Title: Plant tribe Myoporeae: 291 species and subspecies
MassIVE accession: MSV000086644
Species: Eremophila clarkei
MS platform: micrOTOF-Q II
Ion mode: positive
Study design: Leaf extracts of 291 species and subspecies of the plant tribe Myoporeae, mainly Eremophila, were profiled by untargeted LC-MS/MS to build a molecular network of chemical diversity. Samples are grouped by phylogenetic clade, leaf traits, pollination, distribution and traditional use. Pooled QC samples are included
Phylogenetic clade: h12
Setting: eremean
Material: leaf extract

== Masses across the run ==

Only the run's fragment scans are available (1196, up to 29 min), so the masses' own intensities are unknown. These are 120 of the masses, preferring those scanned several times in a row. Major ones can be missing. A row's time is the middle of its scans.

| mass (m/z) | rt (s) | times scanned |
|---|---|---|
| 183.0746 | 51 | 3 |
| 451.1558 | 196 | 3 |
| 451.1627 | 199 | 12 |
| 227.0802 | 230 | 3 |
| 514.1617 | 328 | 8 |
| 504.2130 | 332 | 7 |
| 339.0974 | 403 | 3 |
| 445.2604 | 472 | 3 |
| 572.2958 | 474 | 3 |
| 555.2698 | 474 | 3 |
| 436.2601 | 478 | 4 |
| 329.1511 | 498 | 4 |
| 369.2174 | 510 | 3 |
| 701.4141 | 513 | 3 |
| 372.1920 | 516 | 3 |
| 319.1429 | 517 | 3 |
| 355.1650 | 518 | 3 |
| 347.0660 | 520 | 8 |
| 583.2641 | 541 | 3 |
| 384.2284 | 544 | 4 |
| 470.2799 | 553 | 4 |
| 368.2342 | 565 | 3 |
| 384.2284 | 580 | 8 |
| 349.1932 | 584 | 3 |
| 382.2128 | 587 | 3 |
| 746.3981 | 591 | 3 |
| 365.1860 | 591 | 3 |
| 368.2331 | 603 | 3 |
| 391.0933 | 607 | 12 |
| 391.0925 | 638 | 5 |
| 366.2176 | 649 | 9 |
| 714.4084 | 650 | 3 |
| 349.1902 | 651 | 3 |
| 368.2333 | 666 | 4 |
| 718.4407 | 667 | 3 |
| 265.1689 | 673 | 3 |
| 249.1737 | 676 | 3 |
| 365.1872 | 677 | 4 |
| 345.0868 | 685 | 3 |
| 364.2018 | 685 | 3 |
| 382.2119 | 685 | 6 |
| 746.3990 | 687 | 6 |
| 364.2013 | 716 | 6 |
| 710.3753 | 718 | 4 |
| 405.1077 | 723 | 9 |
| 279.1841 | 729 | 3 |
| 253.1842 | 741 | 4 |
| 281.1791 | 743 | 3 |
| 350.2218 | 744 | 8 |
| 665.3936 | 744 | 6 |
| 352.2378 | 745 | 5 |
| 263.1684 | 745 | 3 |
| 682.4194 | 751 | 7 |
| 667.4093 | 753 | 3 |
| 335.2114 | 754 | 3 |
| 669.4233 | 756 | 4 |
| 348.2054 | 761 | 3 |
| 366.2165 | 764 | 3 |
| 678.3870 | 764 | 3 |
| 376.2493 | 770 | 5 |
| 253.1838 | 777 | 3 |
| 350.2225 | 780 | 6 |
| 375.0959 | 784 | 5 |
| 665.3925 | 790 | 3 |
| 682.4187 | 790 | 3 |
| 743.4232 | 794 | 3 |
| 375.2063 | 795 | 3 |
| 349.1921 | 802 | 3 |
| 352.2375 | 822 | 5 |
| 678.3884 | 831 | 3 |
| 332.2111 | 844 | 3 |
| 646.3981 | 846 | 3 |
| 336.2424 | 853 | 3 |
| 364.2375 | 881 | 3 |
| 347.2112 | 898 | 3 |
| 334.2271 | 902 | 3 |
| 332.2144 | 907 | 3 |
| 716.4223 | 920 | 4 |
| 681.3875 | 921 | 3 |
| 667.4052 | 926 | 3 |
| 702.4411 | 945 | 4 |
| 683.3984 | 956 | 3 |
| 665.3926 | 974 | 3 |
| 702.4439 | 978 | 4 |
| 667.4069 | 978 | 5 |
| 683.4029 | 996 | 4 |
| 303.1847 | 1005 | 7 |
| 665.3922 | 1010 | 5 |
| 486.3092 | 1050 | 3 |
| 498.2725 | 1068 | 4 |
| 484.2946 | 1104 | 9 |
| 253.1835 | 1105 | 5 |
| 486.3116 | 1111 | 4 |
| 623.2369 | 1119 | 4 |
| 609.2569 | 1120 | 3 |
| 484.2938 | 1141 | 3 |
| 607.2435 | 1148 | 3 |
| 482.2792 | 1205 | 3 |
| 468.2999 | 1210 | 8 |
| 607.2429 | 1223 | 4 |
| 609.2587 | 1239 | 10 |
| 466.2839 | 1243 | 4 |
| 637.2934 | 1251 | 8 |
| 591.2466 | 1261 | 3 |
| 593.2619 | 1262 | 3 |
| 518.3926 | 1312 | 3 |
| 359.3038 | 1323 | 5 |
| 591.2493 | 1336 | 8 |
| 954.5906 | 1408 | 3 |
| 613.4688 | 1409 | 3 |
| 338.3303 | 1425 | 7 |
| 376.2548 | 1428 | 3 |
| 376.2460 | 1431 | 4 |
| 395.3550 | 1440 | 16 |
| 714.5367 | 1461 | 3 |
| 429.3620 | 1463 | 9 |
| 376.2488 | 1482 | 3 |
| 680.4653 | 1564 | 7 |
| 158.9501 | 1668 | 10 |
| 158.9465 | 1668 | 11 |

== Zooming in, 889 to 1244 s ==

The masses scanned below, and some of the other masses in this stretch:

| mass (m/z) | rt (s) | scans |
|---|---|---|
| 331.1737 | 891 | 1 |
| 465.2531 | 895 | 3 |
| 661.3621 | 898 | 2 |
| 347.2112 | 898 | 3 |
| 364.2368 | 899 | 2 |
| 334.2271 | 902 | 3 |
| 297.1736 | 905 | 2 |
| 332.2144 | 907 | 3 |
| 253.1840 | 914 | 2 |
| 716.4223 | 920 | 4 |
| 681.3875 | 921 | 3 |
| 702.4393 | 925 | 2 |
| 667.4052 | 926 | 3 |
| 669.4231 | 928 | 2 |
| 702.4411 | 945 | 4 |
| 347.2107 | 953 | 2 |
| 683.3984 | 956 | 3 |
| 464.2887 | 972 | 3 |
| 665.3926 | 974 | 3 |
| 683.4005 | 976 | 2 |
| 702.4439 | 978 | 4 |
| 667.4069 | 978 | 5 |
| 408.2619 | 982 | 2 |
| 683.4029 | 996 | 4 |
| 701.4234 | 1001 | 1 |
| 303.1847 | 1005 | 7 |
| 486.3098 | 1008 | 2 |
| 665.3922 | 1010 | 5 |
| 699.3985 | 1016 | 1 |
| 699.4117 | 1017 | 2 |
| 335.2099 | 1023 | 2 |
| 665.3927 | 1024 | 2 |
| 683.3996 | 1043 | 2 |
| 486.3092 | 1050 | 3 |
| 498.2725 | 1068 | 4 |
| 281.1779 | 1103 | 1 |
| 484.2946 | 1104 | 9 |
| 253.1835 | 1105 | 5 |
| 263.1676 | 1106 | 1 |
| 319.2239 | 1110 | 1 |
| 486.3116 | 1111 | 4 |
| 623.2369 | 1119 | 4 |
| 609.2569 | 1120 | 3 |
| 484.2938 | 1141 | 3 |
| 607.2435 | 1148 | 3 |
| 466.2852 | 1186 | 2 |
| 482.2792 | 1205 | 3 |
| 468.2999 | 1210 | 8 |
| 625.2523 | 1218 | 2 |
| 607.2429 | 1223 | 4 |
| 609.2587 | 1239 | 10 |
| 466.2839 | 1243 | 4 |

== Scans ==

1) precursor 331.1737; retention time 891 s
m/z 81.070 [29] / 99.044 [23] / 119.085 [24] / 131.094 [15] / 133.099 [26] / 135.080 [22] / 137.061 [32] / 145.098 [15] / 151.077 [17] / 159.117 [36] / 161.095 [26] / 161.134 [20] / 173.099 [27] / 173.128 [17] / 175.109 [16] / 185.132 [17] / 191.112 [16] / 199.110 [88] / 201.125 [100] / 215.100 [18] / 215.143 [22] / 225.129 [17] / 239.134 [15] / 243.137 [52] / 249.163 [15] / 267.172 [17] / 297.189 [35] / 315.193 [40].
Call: Best ion formula, uncertain: C16H27O7+. This spectrum alone may not be enough to confirm it. Estimated probability 0.62.
Fragment ions:
- m/z 215.143 C15H19O+
- m/z 201.125 C14H17O+
- m/z 199.110 C14H15O+
- m/z 185.132 C14H17+
- m/z 161.134 C12H17+
- m/z 161.095 C11H13O+
- m/z 159.117 C12H15+
- m/z 135.080 C9H11O+
- m/z 133.099 C10H13+
- m/z 119.085 C9H11+
- m/z 99.044 C5H7O2+
- m/z 81.070 C6H9+

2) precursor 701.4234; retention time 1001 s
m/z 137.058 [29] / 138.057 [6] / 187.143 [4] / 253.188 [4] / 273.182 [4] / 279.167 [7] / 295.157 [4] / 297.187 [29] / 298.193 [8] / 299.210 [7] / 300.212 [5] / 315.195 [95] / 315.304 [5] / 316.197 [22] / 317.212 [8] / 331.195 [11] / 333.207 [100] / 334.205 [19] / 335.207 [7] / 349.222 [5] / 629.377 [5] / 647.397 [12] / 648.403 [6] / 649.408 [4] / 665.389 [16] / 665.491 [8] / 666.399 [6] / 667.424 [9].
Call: Best ion formula, uncertain: C40H61O10+. Estimated probability 0.57.
Fragment ions:
- m/z 647.397 C40H55O7+
- m/z 629.377 C40H53O6+
- m/z 349.222 C17H33O7+
- m/z 333.207 C20H29O4+
- m/z 317.212 C20H29O3+
- m/z 315.304 C23H39+
- m/z 315.195 C20H27O3+

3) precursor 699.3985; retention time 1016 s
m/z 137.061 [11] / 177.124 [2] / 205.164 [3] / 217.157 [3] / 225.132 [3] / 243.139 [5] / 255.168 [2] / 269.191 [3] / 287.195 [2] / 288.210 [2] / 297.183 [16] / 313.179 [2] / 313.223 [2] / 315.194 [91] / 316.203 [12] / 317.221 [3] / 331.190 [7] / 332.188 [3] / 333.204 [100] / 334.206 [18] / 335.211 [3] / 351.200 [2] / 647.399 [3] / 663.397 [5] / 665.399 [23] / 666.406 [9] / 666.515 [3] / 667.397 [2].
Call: Best ion formula, uncertain: C36H59O13+. Estimated probability 0.53.
Fragment ions:
- m/z 333.204 C20H29O4+
- m/z 331.190 C20H27O4+
- m/z 315.194 C20H27O3+
- m/z 297.183 C20H25O2+
- m/z 243.139 C16H19O2+

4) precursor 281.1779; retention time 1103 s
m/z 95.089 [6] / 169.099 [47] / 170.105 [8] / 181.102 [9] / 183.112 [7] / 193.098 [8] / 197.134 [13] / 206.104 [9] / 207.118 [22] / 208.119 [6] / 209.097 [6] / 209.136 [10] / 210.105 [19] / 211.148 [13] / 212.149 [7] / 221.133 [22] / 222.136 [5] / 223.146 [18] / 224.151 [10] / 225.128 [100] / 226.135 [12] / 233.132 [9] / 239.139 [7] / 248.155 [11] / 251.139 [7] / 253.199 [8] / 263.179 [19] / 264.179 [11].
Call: Likely calcium adduct ion: CaC15H29O2+. Estimated probability 0.53.

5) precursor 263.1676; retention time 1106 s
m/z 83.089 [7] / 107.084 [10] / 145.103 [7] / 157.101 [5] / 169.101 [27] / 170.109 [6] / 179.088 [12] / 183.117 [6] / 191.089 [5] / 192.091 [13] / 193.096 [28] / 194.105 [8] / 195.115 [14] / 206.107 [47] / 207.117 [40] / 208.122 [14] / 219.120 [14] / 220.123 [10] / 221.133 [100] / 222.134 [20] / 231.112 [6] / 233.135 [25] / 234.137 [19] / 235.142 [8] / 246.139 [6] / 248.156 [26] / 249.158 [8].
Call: Likely calcium adduct ion: CaC15H27O+. Estimated probability 0.64.

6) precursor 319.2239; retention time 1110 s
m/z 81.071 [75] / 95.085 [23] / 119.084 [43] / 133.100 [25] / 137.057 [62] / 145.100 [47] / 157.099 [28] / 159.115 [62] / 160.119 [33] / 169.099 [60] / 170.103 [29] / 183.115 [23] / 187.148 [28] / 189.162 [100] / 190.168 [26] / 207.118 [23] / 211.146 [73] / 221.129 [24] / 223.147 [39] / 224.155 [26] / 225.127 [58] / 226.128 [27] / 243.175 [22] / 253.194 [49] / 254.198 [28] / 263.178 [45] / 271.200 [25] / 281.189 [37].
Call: Best ion formula, uncertain: C20H31O3+. Estimated probability 0.66.
Fragment ions:
- m/z 253.194 C19H25+
- m/z 243.175 C17H23O+
- m/z 223.147 C17H19+
- m/z 189.162 C14H21+
- m/z 187.148 C14H19+
- m/z 169.099 C13H13+
- m/z 159.115 C12H15+
- m/z 157.099 C12H13+
- m/z 145.100 C11H13+
- m/z 133.100 C10H13+
- m/z 119.084 C9H11+
- m/z 95.085 C7H11+
- m/z 81.071 C6H9+

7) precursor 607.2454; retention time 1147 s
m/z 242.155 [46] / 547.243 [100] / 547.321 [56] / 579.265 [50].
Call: Best ion formula, uncertain: C32H40NaO10+. This scan alone may not settle the call.

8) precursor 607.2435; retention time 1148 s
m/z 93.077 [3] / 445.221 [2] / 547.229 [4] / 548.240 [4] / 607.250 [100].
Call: Best ion formula, uncertain: C32H40NaO10+. This scan alone may not settle the call. Estimated probability 0.59.
Fragment ions:
- m/z 607.250 precursor
- m/z 547.229 C30H36NaO8+

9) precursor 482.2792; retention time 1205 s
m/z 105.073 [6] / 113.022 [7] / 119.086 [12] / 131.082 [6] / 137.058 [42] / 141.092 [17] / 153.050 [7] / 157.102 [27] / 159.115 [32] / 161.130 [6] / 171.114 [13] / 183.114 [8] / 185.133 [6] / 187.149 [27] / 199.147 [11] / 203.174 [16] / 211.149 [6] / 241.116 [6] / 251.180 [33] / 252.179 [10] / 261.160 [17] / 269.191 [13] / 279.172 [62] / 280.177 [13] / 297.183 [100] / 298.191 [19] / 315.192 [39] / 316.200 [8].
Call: Best ion formula, uncertain: C25H40NO8+. Estimated probability 0.76.
Fragment ions:
- m/z 315.192 C20H27O3+
- m/z 269.191 C19H25O+
- m/z 252.179 C11H26NO5+
- m/z 251.180 C19H23+
- m/z 211.149 C16H19+
- m/z 199.147 C15H19+
- m/z 187.149 C14H19+
- m/z 185.133 C14H17+
- m/z 161.130 C12H17+
- m/z 159.115 C12H15+
- m/z 157.102 C12H13+
- m/z 141.092 C8H13O2+
- m/z 119.086 C9H11+
- m/z 113.022 C5H5O3+

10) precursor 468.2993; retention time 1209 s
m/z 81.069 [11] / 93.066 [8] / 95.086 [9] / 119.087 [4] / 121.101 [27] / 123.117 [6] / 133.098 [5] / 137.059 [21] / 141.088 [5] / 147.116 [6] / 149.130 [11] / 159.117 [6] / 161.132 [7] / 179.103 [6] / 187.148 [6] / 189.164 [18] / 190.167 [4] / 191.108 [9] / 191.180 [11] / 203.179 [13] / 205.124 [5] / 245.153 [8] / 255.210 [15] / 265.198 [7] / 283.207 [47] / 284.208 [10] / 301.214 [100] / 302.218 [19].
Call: Best ion formula, uncertain: C25H42NO7+. Estimated probability 0.53.
Fragment ions:
- m/z 301.214 C20H29O2+
- m/z 265.198 C13H29O5+
- m/z 255.210 C19H27+
- m/z 245.153 C16H21O2+
- m/z 205.124 C13H17O2+
- m/z 203.179 C15H23+
- m/z 191.180 C14H23+
- m/z 191.108 C12H15O2+
- m/z 189.164 C14H21+
- m/z 187.148 C14H19+
- m/z 161.132 C12H17+
- m/z 159.117 C12H15+
- m/z 147.116 C11H15+
- m/z 123.117 C9H15+
- m/z 121.101 C9H13+
- m/z 119.087 C9H11+
- m/z 95.086 C7H11+
- m/z 81.069 C6H9+

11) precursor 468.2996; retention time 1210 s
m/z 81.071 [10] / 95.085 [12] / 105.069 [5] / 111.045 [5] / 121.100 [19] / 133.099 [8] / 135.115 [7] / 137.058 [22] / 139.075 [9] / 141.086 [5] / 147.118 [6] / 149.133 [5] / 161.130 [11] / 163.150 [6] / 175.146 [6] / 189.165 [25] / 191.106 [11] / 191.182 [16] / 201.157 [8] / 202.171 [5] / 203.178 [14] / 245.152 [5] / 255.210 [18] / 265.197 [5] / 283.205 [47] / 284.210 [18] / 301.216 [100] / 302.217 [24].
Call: Best ion formula, uncertain: C25H42NO7+. Estimated probability 0.53.
Fragment ions:
- m/z 301.216 C20H29O2+
- m/z 255.210 C19H27+
- m/z 245.152 C16H21O2+
- m/z 203.178 C15H23+
- m/z 191.106 C12H15O2+
- m/z 189.165 C14H21+
- m/z 163.150 C12H19+
- m/z 149.133 C11H17+
- m/z 147.118 C11H15+
- m/z 139.075 C8H11O2+
- m/z 135.115 C10H15+
- m/z 133.099 C10H13+
- m/z 121.100 C9H13+
- m/z 111.045 C6H7O2+
- m/z 105.069 C8H9+
- m/z 95.085 C7H11+
- m/z 81.071 C6H9+

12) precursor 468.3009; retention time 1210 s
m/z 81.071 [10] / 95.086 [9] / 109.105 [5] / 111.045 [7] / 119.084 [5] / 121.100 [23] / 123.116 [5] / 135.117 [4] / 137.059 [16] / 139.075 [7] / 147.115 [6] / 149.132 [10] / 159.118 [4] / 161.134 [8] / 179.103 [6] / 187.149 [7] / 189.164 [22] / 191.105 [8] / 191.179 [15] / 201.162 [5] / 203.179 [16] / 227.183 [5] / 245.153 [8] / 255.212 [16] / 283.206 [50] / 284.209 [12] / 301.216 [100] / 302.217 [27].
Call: Best ion formula, uncertain: C25H42NO7+. Estimated probability 0.53.
Fragment ions:
- m/z 301.216 C20H29O2+
- m/z 255.212 C19H27+
- m/z 245.153 C16H21O2+
- m/z 203.179 C15H23+
- m/z 201.162 C15H21+
- m/z 191.179 C14H23+
- m/z 191.105 C12H15O2+
- m/z 189.164 C14H21+
- m/z 187.149 C14H19+
- m/z 161.134 C12H17+
- m/z 159.118 C12H15+
- m/z 149.132 C11H17+
- m/z 147.115 C11H15+
- m/z 139.075 C8H11O2+
- m/z 135.117 C10H15+
- m/z 123.116 C9H15+
- m/z 121.100 C9H13+
- m/z 119.084 C9H11+
- m/z 111.045 C6H7O2+
- m/z 95.086 C7H11+
- m/z 81.071 C6H9+

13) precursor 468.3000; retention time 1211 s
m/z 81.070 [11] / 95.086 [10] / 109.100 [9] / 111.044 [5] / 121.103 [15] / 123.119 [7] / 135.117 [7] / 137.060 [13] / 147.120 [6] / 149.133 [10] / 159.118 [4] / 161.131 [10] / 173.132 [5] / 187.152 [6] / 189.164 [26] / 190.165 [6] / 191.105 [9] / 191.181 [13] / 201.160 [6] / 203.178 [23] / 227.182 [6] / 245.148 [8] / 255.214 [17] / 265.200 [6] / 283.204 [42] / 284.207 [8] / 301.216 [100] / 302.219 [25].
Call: Best ion formula, uncertain: C25H42NO7+. Estimated probability 0.53.
Fragment ions:
- m/z 301.216 C20H29O2+
- m/z 265.200 C13H29O5+
- m/z 227.182 C17H23+
- m/z 203.178 C15H23+
- m/z 191.181 C14H23+
- m/z 191.105 C12H15O2+
- m/z 189.164 C14H21+
- m/z 173.132 C13H17+
- m/z 161.131 C12H17+
- m/z 159.118 C12H15+
- m/z 149.133 C11H17+
- m/z 135.117 C10H15+
- m/z 111.044 C6H7O2+
- m/z 109.100 C8H13+
- m/z 95.086 C7H11+
- m/z 81.070 C6H9+

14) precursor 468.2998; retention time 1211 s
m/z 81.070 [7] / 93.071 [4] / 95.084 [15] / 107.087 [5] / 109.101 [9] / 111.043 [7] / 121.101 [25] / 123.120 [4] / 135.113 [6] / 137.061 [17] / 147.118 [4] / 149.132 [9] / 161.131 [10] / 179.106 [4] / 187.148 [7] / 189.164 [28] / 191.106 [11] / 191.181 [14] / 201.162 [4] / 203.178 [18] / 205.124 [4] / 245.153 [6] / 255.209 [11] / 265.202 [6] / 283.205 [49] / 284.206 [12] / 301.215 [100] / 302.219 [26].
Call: Best ion formula, uncertain: C25H42NO7+. Estimated probability 0.53.
Fragment ions:
- m/z 301.215 C20H29O2+
- m/z 265.202 C13H29O5+
- m/z 255.209 C19H27+
- m/z 245.153 C16H21O2+
- m/z 205.124 C13H17O2+
- m/z 203.178 C15H23+
- m/z 201.162 C15H21+
- m/z 191.181 C14H23+
- m/z 191.106 C12H15O2+
- m/z 189.164 C14H21+
- m/z 187.148 C14H19+
- m/z 179.106 C11H15O2+
- m/z 161.131 C12H17+
- m/z 149.132 C11H17+
- m/z 147.118 C11H15+
- m/z 121.101 C9H13+
- m/z 111.043 C6H7O2+
- m/z 109.101 C8H13+
- m/z 107.087 C8H11+
- m/z 95.084 C7H11+
- m/z 81.070 C6H9+

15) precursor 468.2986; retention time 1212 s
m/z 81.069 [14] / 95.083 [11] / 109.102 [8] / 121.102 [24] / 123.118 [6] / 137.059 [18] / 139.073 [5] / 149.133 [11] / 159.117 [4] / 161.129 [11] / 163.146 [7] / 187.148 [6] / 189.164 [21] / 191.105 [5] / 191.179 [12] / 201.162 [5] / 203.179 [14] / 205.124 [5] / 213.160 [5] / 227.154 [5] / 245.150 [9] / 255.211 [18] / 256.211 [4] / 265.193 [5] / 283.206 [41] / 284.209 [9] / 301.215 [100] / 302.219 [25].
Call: Best ion formula, uncertain: C25H42NO7+. Estimated probability 0.53.
Fragment ions:
- m/z 301.215 C20H29O2+
- m/z 255.211 C19H27+
- m/z 205.124 C13H17O2+
- m/z 203.179 C15H23+
- m/z 201.162 C15H21+
- m/z 191.179 C14H23+
- m/z 191.105 C12H15O2+
- m/z 189.164 C14H21+
- m/z 187.148 C14H19+
- m/z 159.117 C12H15+
- m/z 149.133 C11H17+
- m/z 123.118 C9H15+
- m/z 121.102 C9H13+
- m/z 109.102 C8H13+
- m/z 81.069 C6H9+

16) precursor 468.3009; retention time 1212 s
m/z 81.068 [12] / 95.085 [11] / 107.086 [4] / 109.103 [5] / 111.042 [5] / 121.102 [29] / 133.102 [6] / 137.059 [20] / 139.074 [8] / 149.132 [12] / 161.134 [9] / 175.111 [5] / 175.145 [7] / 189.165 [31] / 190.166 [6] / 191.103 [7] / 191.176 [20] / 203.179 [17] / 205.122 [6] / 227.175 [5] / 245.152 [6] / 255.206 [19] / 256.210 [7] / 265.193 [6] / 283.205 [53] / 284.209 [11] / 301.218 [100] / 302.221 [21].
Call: Best ion formula, uncertain: C25H42NO7+. Estimated probability 0.53.
Fragment ions:
- m/z 301.218 C20H29O2+
- m/z 245.152 C16H21O2+
- m/z 205.122 C13H17O2+
- m/z 203.179 C15H23+
- m/z 189.165 C14H21+
- m/z 175.111 C12H15O+
- m/z 161.134 C12H17+
- m/z 149.132 C11H17+
- m/z 139.074 C8H11O2+
- m/z 133.102 C10H13+
- m/z 121.102 C9H13+
- m/z 107.086 C8H11+
- m/z 95.085 C7H11+
- m/z 81.068 C6H9+

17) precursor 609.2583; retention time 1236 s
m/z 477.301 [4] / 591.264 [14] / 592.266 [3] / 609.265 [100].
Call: Best ion formula, uncertain: C32H42NaO10+. This scan alone may not settle the call.

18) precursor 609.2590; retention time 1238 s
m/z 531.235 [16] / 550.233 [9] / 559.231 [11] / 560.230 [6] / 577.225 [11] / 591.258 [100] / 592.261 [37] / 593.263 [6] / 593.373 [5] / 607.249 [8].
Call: Best ion formula, uncertain: C32H42NaO10+. This scan alone may not settle the call. Estimated probability 0.71.
Fragment ions:
- m/z 591.258 C32H40NaO9+

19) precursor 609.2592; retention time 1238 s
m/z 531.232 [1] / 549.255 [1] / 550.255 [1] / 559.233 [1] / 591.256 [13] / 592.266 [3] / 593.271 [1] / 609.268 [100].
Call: Best ion formula, uncertain: C32H42NaO10+. This scan alone may not settle the call. Estimated probability 0.68.
Fragment ions:
- m/z 609.268 precursor
- m/z 591.256 C32H40NaO9+

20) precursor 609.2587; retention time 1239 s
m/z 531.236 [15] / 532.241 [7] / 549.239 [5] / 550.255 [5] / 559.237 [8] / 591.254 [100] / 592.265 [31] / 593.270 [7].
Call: Best ion formula, uncertain: C32H42NaO10+. This scan alone may not settle the call. Estimated probability 0.68.
Fragment ions:
- m/z 591.254 C32H40NaO9+

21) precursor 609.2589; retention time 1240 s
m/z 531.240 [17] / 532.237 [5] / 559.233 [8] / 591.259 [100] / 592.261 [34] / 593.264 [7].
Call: Best ion formula, uncertain: C32H42NaO10+. This scan alone may not settle the call. Estimated probability 0.67.
Fragment ions:
- m/z 591.259 C32H40NaO9+

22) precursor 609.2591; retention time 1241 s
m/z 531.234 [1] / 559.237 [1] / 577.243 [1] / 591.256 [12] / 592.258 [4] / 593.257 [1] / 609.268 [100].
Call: Best ion formula, uncertain: C32H42NaO10+. This scan alone may not settle the call. Estimated probability 0.59.
Fragment ions:
- m/z 609.268 precursor
- m/z 591.256 C32H40NaO9+
- m/z 577.243 C31H38NaO9+

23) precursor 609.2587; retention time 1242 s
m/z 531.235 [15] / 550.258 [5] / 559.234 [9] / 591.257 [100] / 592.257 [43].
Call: Best ion formula, uncertain: C32H42NaO10+. This scan alone may not settle the call. Estimated probability 0.56.
Fragment ions:
- m/z 591.257 C32H40NaO9+

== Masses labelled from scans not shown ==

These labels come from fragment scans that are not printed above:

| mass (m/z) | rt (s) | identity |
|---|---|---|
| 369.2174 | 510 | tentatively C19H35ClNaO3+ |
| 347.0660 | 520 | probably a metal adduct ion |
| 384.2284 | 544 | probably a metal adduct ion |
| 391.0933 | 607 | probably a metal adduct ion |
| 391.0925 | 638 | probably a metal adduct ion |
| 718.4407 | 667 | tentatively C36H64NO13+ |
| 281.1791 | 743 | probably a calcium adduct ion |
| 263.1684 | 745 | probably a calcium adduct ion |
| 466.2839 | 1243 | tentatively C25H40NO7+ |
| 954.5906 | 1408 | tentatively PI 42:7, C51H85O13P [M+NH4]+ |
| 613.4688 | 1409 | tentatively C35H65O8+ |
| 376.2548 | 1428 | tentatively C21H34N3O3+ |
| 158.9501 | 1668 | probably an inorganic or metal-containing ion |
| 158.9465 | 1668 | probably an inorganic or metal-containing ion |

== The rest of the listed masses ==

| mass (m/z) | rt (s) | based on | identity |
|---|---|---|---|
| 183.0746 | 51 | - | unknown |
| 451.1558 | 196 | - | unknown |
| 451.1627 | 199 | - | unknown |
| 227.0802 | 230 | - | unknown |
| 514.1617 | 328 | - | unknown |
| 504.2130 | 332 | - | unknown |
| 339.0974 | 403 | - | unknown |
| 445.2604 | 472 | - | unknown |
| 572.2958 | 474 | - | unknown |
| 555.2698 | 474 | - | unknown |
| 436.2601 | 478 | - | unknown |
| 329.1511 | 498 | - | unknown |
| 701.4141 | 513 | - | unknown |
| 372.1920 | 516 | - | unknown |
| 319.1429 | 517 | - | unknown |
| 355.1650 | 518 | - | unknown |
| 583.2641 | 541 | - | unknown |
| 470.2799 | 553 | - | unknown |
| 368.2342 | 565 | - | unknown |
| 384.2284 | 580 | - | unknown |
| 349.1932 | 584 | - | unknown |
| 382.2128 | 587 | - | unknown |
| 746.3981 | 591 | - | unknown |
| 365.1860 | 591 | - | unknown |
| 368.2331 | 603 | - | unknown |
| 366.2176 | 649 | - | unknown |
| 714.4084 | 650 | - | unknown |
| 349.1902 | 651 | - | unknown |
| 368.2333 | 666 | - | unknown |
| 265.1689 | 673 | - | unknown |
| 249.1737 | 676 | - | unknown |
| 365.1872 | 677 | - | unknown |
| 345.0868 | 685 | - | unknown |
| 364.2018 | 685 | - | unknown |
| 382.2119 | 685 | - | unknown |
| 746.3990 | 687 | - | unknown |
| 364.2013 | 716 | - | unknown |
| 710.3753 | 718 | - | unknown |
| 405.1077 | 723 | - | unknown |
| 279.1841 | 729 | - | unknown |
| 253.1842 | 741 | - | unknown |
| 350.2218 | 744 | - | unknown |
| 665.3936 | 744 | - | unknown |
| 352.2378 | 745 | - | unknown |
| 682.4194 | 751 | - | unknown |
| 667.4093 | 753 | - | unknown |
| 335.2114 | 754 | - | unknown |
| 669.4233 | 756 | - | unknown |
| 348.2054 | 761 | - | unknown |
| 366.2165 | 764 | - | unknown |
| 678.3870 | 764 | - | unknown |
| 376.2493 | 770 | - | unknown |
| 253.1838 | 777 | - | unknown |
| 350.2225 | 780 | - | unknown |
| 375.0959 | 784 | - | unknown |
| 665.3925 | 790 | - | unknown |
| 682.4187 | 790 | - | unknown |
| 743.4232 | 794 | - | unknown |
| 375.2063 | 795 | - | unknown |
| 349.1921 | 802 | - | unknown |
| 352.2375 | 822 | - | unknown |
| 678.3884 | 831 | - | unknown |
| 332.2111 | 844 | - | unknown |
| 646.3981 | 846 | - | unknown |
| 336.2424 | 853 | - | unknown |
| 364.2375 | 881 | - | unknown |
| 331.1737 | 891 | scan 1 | tentatively C16H27O7+ |
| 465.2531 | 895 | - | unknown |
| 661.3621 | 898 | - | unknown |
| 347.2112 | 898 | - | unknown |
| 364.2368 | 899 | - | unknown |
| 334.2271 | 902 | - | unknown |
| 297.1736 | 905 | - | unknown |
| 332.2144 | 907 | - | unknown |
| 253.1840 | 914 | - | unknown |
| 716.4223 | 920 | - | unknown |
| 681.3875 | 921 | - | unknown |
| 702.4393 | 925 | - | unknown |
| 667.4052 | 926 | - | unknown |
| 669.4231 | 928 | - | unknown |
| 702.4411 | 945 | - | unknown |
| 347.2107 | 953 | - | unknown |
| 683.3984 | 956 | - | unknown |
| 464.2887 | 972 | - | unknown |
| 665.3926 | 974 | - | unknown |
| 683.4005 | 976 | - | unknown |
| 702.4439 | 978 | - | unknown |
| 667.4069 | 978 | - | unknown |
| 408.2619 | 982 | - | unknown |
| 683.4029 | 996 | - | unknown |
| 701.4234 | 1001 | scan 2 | tentatively C40H61O10+ |
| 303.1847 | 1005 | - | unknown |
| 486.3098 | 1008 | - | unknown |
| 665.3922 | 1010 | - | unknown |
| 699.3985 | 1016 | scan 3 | tentatively C36H59O13+ |
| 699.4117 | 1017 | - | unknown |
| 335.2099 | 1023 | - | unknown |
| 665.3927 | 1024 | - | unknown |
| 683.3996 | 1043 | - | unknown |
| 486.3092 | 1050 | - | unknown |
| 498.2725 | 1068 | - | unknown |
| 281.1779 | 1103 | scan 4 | probably a calcium adduct ion |
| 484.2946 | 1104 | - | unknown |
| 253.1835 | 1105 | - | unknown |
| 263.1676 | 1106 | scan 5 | probably a calcium adduct ion |
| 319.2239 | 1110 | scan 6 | tentatively C20H31O3+ |
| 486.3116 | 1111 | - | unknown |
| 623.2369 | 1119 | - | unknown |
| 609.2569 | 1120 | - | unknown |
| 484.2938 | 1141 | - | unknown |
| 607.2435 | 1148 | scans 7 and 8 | tentatively C32H40NaO10+ |
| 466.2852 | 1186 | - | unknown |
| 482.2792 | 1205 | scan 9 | tentatively C25H40NO8+ |
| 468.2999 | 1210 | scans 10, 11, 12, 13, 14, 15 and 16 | tentatively C25H42NO7+ |
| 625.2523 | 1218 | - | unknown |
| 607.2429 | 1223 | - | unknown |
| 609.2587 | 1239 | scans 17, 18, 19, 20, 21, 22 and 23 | tentatively C32H42NaO10+ |
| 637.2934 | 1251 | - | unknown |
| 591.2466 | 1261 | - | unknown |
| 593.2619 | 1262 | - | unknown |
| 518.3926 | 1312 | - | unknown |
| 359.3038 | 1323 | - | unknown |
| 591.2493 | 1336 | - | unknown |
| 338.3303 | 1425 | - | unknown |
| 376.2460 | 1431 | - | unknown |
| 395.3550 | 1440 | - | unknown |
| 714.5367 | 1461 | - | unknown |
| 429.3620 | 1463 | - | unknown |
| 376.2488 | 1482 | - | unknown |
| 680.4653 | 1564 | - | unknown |